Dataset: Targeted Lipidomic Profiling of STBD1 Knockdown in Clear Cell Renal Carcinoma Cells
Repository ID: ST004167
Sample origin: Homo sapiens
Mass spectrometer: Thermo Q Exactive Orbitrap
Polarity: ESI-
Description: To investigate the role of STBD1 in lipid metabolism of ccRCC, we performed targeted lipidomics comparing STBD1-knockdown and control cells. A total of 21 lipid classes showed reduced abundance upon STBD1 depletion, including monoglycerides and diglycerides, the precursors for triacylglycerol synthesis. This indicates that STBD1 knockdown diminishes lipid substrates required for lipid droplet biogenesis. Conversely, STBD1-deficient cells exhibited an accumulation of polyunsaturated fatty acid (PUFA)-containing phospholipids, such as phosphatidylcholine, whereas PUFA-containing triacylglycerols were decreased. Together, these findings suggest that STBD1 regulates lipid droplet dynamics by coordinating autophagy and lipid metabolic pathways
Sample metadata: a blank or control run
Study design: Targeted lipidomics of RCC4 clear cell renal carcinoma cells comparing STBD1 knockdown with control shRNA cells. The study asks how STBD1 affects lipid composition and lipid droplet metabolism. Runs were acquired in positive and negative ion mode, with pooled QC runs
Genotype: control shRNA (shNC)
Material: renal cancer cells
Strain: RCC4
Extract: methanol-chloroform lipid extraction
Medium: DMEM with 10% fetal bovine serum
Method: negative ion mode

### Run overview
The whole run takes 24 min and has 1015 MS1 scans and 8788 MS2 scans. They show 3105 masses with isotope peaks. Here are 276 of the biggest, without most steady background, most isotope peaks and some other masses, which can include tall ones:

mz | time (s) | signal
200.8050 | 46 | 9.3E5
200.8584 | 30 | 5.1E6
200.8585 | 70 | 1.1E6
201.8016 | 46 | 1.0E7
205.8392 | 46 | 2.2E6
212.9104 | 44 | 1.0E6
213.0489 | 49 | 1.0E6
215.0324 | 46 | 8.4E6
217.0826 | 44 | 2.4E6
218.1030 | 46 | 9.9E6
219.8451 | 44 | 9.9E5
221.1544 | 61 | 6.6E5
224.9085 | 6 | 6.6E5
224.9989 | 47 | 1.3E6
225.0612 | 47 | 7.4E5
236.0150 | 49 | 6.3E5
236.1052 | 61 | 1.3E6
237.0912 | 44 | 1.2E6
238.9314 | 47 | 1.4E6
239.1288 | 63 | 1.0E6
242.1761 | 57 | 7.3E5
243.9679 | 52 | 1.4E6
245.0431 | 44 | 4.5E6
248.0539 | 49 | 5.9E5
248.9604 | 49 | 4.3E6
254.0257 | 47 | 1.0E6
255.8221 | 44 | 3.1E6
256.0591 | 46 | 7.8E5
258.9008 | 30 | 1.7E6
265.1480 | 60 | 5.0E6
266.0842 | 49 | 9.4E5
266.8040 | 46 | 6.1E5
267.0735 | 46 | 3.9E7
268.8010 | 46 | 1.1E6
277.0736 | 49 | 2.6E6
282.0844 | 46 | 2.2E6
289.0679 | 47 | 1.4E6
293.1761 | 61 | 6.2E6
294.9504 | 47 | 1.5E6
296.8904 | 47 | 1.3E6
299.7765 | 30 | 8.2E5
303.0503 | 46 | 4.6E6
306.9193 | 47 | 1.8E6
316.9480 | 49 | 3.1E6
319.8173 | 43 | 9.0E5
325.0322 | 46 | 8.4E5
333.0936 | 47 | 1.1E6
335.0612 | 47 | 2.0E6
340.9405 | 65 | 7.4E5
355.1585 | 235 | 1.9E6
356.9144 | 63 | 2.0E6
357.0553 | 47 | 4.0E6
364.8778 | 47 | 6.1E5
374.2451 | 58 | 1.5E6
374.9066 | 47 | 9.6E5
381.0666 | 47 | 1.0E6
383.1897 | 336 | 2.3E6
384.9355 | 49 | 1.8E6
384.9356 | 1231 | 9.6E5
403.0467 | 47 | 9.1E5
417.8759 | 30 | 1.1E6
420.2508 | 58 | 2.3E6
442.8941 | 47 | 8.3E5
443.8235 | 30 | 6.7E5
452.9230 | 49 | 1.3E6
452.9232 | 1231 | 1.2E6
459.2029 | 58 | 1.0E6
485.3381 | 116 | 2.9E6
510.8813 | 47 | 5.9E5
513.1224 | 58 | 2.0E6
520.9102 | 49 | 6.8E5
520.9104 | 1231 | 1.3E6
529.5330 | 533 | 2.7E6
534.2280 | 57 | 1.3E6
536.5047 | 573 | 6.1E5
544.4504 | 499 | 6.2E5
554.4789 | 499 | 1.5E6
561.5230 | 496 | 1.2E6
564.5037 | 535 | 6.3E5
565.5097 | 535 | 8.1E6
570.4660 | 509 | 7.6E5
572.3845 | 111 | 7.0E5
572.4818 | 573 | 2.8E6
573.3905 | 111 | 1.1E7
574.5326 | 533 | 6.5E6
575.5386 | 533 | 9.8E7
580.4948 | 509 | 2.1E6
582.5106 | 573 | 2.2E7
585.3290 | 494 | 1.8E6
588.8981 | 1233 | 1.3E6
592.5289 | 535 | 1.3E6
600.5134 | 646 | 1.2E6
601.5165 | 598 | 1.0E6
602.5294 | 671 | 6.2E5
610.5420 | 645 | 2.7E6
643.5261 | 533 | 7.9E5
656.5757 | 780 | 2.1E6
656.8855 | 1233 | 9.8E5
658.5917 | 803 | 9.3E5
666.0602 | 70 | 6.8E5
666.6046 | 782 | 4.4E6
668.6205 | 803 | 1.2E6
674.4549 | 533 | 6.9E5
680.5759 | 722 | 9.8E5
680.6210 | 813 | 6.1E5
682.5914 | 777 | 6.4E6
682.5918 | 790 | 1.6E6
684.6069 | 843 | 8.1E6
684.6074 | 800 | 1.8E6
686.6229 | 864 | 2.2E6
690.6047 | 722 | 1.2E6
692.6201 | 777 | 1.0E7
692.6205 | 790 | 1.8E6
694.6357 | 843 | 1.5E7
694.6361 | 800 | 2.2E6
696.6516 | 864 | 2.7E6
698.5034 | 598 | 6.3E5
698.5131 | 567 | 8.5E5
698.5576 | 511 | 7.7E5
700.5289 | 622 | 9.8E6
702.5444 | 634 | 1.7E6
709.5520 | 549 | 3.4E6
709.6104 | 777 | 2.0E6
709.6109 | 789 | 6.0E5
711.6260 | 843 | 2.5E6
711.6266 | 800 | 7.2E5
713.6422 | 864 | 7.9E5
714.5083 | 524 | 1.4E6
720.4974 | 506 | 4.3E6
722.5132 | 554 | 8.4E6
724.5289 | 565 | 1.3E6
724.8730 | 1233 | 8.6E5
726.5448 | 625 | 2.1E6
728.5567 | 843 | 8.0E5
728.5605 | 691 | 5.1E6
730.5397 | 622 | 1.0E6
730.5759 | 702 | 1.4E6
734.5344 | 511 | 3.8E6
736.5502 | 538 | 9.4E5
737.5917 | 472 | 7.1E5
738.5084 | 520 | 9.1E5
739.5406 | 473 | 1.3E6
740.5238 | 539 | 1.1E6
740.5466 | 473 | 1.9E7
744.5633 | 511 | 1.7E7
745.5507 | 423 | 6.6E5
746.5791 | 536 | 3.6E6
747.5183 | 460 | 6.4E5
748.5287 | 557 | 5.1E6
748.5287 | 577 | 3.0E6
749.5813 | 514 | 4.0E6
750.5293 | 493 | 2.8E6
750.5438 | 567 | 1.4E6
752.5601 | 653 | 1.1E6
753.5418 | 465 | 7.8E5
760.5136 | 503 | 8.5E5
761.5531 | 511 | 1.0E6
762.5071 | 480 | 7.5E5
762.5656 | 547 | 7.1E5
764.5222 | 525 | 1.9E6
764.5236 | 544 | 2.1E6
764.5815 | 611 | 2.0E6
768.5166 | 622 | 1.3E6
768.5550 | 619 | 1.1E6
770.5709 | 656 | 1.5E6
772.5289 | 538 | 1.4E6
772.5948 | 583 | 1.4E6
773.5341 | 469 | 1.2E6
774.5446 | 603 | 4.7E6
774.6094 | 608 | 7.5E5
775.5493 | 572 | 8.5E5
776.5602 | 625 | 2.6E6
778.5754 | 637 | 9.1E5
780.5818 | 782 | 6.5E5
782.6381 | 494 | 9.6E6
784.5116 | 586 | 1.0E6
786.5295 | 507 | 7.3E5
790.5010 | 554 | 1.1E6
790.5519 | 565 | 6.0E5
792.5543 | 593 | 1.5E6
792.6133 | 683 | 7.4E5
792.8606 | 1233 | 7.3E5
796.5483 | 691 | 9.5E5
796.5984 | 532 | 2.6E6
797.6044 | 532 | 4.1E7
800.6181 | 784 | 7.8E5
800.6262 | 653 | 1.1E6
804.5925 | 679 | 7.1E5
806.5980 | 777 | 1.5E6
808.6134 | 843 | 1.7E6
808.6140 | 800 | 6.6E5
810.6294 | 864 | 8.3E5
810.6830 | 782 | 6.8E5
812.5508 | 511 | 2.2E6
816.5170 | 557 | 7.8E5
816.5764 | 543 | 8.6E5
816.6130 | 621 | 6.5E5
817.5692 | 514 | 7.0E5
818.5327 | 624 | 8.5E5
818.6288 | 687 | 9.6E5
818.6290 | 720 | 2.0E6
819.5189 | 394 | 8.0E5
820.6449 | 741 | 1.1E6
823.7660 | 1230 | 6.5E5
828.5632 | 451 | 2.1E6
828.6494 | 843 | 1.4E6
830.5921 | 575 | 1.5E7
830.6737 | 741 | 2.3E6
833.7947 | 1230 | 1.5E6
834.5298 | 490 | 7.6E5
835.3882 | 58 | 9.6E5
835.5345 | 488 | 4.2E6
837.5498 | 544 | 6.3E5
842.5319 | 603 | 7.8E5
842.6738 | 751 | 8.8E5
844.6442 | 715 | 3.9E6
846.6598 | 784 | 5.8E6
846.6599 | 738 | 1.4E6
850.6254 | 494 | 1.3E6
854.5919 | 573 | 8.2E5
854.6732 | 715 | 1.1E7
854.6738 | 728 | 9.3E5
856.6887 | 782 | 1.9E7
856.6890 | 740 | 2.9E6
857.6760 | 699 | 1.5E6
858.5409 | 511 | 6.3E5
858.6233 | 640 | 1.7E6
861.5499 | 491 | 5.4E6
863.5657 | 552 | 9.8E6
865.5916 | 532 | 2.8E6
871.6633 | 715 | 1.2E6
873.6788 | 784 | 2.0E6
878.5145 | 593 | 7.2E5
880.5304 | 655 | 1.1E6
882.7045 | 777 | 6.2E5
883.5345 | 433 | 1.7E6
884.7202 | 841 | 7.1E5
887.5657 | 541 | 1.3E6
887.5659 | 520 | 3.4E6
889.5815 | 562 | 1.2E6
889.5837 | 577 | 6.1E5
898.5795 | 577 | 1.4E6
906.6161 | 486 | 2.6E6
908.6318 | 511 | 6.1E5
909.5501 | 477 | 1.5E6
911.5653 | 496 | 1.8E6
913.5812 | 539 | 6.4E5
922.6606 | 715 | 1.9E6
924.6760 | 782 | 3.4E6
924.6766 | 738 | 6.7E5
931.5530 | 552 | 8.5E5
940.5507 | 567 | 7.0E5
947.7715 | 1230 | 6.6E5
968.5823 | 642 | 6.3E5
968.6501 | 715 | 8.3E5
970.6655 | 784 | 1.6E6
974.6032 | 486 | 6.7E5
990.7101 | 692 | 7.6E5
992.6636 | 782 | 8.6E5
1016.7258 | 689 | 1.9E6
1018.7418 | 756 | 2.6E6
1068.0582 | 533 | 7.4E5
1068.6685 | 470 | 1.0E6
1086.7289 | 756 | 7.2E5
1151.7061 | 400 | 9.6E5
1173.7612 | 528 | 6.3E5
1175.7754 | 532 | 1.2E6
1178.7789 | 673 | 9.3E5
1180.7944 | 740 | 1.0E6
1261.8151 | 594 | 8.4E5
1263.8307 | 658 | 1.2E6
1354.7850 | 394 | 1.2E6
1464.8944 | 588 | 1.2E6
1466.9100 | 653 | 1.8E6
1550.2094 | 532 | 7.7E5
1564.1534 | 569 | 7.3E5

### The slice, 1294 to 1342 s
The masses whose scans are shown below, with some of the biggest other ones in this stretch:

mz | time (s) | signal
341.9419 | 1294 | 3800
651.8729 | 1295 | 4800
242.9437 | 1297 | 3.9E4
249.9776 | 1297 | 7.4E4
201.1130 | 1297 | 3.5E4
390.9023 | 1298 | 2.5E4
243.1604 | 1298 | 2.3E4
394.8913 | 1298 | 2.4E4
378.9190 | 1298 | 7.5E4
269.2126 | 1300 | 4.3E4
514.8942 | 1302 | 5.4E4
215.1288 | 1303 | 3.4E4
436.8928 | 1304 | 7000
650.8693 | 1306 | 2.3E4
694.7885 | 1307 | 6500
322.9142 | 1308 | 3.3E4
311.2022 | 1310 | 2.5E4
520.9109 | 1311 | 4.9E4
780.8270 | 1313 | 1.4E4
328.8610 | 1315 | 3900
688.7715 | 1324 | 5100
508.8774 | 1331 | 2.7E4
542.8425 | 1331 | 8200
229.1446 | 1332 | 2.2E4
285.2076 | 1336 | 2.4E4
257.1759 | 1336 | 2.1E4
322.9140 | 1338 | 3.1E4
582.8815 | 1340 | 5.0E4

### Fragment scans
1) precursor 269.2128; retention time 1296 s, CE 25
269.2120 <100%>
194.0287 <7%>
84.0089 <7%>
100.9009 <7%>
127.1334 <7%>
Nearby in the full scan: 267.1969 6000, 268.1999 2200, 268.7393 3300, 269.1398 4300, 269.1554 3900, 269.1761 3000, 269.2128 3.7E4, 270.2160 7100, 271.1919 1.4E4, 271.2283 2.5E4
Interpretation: The ion is C16H29O3-. A better scan would help confirm this.

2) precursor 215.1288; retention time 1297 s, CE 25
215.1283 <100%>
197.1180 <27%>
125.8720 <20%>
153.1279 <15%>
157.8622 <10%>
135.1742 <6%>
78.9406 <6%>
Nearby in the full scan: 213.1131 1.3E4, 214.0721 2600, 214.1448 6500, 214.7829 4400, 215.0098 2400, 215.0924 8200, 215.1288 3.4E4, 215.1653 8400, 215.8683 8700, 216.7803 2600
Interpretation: Ion C11H19O4-, likely [M-H]- of C11H20O4; structure open.

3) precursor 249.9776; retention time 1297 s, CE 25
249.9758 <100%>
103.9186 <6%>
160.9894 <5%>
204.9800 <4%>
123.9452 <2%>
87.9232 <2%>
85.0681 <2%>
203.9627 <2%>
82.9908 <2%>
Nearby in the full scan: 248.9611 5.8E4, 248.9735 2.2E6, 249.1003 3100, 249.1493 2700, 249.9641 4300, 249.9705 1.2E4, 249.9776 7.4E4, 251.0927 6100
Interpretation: Reads as inorganic or metal-containing ion.

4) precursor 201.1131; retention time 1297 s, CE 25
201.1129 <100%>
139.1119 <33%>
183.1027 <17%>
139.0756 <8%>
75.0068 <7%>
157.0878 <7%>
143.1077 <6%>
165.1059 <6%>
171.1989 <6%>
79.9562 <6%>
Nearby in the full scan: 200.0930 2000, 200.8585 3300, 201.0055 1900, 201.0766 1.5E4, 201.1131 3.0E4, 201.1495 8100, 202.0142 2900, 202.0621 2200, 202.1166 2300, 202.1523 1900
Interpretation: [M-H]- of C10H18O4; best candidate, uncertain: Sebacic acid, O=C(O)CCCCCCCCC(=O)O.
Possible structures for C10H18O4 [M-H]- (probability): Sebacic acid, O=C(O)CCCCCCCCC(=O)O 53% | something else 47%
Annotated peaks: 139.0756 C8H11O2- (loss of C2H6O2) | 139.1119 C9H15O- (loss of CH2O3) | 143.1077 C8H15O2- (loss of C2H2O2) | 157.0878 C8H13O3- (loss of C2H4O) | 183.1027 C10H15O3- (loss of H2O) | 201.1129 precursor

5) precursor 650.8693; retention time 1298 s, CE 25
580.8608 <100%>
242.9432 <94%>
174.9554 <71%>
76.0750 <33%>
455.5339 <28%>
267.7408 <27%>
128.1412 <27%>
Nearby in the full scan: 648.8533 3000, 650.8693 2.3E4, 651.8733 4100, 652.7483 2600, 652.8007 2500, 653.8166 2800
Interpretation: Reads as inorganic or metal-containing ion.

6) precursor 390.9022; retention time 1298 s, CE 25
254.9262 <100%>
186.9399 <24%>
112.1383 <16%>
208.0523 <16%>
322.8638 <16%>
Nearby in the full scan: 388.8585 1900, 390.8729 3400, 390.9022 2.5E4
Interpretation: Reads as salt cluster ion (C2H7N2O13Na2K2-).

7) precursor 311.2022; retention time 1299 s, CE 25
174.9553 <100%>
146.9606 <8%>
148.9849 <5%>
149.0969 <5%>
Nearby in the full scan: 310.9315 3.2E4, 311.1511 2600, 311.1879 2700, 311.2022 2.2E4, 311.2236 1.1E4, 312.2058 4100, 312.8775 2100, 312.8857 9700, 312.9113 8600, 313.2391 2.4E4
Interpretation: Best ion formula, uncertain: C21H27O2-. Some main peaks are unassigned, so the spectrum may be mixed. The spectrum may be mixed.

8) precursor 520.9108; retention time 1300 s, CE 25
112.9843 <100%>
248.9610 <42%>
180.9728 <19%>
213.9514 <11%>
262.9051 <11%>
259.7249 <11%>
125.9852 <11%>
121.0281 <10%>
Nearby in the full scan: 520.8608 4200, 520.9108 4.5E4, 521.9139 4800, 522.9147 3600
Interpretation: Reads as inorganic or metal-containing ion.

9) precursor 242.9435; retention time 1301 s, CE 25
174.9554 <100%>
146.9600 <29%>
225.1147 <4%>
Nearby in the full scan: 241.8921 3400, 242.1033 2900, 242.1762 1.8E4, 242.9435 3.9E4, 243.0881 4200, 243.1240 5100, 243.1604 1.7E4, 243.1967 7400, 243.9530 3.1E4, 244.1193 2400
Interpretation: Reads as inorganic or metal-containing ion.

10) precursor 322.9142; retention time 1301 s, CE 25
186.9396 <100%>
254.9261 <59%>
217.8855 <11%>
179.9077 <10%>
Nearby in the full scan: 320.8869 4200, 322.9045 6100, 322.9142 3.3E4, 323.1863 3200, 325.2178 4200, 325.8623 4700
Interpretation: Reads as inorganic or metal-containing ion.

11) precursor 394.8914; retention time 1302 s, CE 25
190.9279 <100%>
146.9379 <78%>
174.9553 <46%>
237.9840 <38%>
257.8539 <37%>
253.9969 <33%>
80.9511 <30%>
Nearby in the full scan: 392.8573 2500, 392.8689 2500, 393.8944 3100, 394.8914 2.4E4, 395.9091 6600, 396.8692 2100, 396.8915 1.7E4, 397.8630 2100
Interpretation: Reads as copper adduct ion (CuC6H3N3O12Na-).

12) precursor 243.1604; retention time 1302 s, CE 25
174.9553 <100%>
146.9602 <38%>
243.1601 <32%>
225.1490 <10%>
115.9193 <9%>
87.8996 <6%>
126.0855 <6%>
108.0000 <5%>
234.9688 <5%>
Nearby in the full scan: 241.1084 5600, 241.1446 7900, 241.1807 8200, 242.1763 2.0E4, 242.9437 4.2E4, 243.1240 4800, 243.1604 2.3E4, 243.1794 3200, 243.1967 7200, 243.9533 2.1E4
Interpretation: Best ion formula, uncertain: C13H23O4-. Some main peaks are unassigned, so the spectrum may be mixed. The spectrum may be mixed.

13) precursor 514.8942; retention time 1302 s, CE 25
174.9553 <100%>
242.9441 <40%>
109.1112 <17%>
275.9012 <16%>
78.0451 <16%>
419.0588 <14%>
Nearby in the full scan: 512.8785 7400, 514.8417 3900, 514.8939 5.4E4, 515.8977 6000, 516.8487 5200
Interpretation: Reads as inorganic or metal-containing ion.

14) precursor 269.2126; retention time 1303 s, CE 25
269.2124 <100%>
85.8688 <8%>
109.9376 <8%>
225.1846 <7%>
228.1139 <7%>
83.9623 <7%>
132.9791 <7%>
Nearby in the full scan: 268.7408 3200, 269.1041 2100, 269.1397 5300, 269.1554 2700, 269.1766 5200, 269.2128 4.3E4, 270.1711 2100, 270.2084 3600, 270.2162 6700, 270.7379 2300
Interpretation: The ion is C16H29O3-. A better scan would help confirm this.

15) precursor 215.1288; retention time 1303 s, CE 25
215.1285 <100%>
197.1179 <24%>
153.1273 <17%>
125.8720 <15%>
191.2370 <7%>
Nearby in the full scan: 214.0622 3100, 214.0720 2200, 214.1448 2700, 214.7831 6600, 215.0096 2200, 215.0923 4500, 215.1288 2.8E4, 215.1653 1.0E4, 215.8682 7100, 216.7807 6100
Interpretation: Ion C11H19O4-, likely [M-H]- of C11H20O4; structure open.

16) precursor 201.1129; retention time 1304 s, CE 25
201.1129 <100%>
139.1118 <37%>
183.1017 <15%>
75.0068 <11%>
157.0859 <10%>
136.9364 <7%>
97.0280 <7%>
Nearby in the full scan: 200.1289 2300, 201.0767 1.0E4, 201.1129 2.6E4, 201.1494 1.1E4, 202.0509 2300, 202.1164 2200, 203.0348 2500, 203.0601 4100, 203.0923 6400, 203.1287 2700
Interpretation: [M-H]- of C10H18O4; best candidate, uncertain: Sebacic acid, O=C(O)CCCCCCCCC(=O)O.

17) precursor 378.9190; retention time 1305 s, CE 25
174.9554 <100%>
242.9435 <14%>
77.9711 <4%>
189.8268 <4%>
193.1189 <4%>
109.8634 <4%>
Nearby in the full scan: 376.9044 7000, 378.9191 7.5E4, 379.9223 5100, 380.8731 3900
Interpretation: Reads as inorganic or metal-containing ion.

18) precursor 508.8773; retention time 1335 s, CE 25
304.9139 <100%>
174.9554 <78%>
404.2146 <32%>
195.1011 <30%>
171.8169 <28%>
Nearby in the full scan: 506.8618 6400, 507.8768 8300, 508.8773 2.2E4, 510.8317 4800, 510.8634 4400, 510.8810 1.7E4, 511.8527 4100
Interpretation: Reads as inorganic or metal-containing ion.

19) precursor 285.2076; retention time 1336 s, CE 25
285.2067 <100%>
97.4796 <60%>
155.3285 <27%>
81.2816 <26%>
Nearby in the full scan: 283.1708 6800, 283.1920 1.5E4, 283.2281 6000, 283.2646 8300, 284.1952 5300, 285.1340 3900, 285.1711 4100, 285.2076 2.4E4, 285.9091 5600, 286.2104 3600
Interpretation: Best ion formula, uncertain: C16H29O4-. A better scan would help confirm this.

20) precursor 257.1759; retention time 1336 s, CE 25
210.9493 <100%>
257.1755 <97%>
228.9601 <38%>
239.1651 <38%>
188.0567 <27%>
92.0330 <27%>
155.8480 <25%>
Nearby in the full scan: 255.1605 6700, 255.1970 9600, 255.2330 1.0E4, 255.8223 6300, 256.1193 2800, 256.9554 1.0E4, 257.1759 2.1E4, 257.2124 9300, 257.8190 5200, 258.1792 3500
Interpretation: Best ion formula, uncertain: C14H25O4-. Some main peaks are unassigned, so the spectrum may be mixed.

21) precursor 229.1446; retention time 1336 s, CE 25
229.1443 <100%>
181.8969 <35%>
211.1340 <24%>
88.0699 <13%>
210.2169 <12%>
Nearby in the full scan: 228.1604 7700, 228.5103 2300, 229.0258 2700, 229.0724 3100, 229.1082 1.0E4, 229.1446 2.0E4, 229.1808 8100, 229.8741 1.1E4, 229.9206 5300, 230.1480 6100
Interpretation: Ion C12H21O4-, likely [M-H]- of C12H22O4; structure open. The spectrum may be mixed.

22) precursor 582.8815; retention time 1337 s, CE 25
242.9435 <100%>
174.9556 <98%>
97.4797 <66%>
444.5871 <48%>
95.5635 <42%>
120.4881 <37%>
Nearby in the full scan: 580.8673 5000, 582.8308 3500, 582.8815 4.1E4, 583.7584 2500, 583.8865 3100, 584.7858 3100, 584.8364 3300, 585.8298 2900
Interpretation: Reads as inorganic or metal-containing ion. A better scan would help confirm this.

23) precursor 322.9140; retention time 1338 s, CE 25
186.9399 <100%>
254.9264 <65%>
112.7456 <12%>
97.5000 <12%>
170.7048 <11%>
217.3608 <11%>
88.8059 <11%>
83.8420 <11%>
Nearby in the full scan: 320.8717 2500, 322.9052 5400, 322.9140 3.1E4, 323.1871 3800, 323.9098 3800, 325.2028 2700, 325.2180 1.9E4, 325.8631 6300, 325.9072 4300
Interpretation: Reads as salt cluster ion (C2H6O7F3Na2K2-).

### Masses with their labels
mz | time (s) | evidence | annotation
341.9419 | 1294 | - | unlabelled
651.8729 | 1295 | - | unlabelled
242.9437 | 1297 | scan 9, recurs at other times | probably an inorganic or metal-containing ion (perhaps background, or a peak's tail)
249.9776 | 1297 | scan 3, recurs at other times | probably an inorganic or metal-containing ion (perhaps background, or a peak's tail)
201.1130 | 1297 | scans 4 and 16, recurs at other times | tentatively Sebacic acid, C10H18O4 [M-H]- (perhaps background, or a peak's tail)
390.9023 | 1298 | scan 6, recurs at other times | probably a salt cluster ion (perhaps background, or a peak's tail)
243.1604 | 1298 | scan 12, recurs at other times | tentatively C13H23O4- (the spectrum may be mixed) (perhaps background, or a peak's tail)
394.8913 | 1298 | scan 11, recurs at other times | probably a copper adduct ion (perhaps background, or a peak's tail)
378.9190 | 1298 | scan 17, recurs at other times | probably an inorganic or metal-containing ion (perhaps background, or a peak's tail)
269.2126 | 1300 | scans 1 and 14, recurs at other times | probably C16H29O3- (perhaps background, or a peak's tail)
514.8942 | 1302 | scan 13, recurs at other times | probably an inorganic or metal-containing ion (perhaps background, or a peak's tail)
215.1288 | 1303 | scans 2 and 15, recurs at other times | probably C11H20O4 [M-H]- (perhaps background, or a peak's tail)
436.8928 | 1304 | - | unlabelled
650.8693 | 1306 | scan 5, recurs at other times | probably an inorganic or metal-containing ion (perhaps background, or a peak's tail)
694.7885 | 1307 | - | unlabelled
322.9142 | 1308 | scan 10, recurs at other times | probably an inorganic or metal-containing ion (perhaps background, or a peak's tail)
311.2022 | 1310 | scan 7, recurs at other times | tentatively C21H27O2- (the spectrum may be mixed) (perhaps background, or a peak's tail)
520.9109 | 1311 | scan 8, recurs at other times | probably an inorganic or metal-containing ion (perhaps background, or a peak's tail)
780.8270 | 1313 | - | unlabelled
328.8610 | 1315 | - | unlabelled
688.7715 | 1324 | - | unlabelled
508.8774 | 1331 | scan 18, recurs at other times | probably an inorganic or metal-containing ion (perhaps background, or a peak's tail)
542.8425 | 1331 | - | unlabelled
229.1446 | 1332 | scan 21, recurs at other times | probably C12H22O4 [M-H]- (the spectrum may be mixed) (perhaps background, or a peak's tail)
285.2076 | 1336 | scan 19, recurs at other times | tentatively C16H29O4- (perhaps background, or a peak's tail)
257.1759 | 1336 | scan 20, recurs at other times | tentatively C14H25O4- (the spectrum may be mixed) (perhaps background, or a peak's tail)
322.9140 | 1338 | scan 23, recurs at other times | probably a salt cluster ion (perhaps background, or a peak's tail)
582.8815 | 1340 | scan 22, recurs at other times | probably an inorganic or metal-containing ion (perhaps background, or a peak's tail)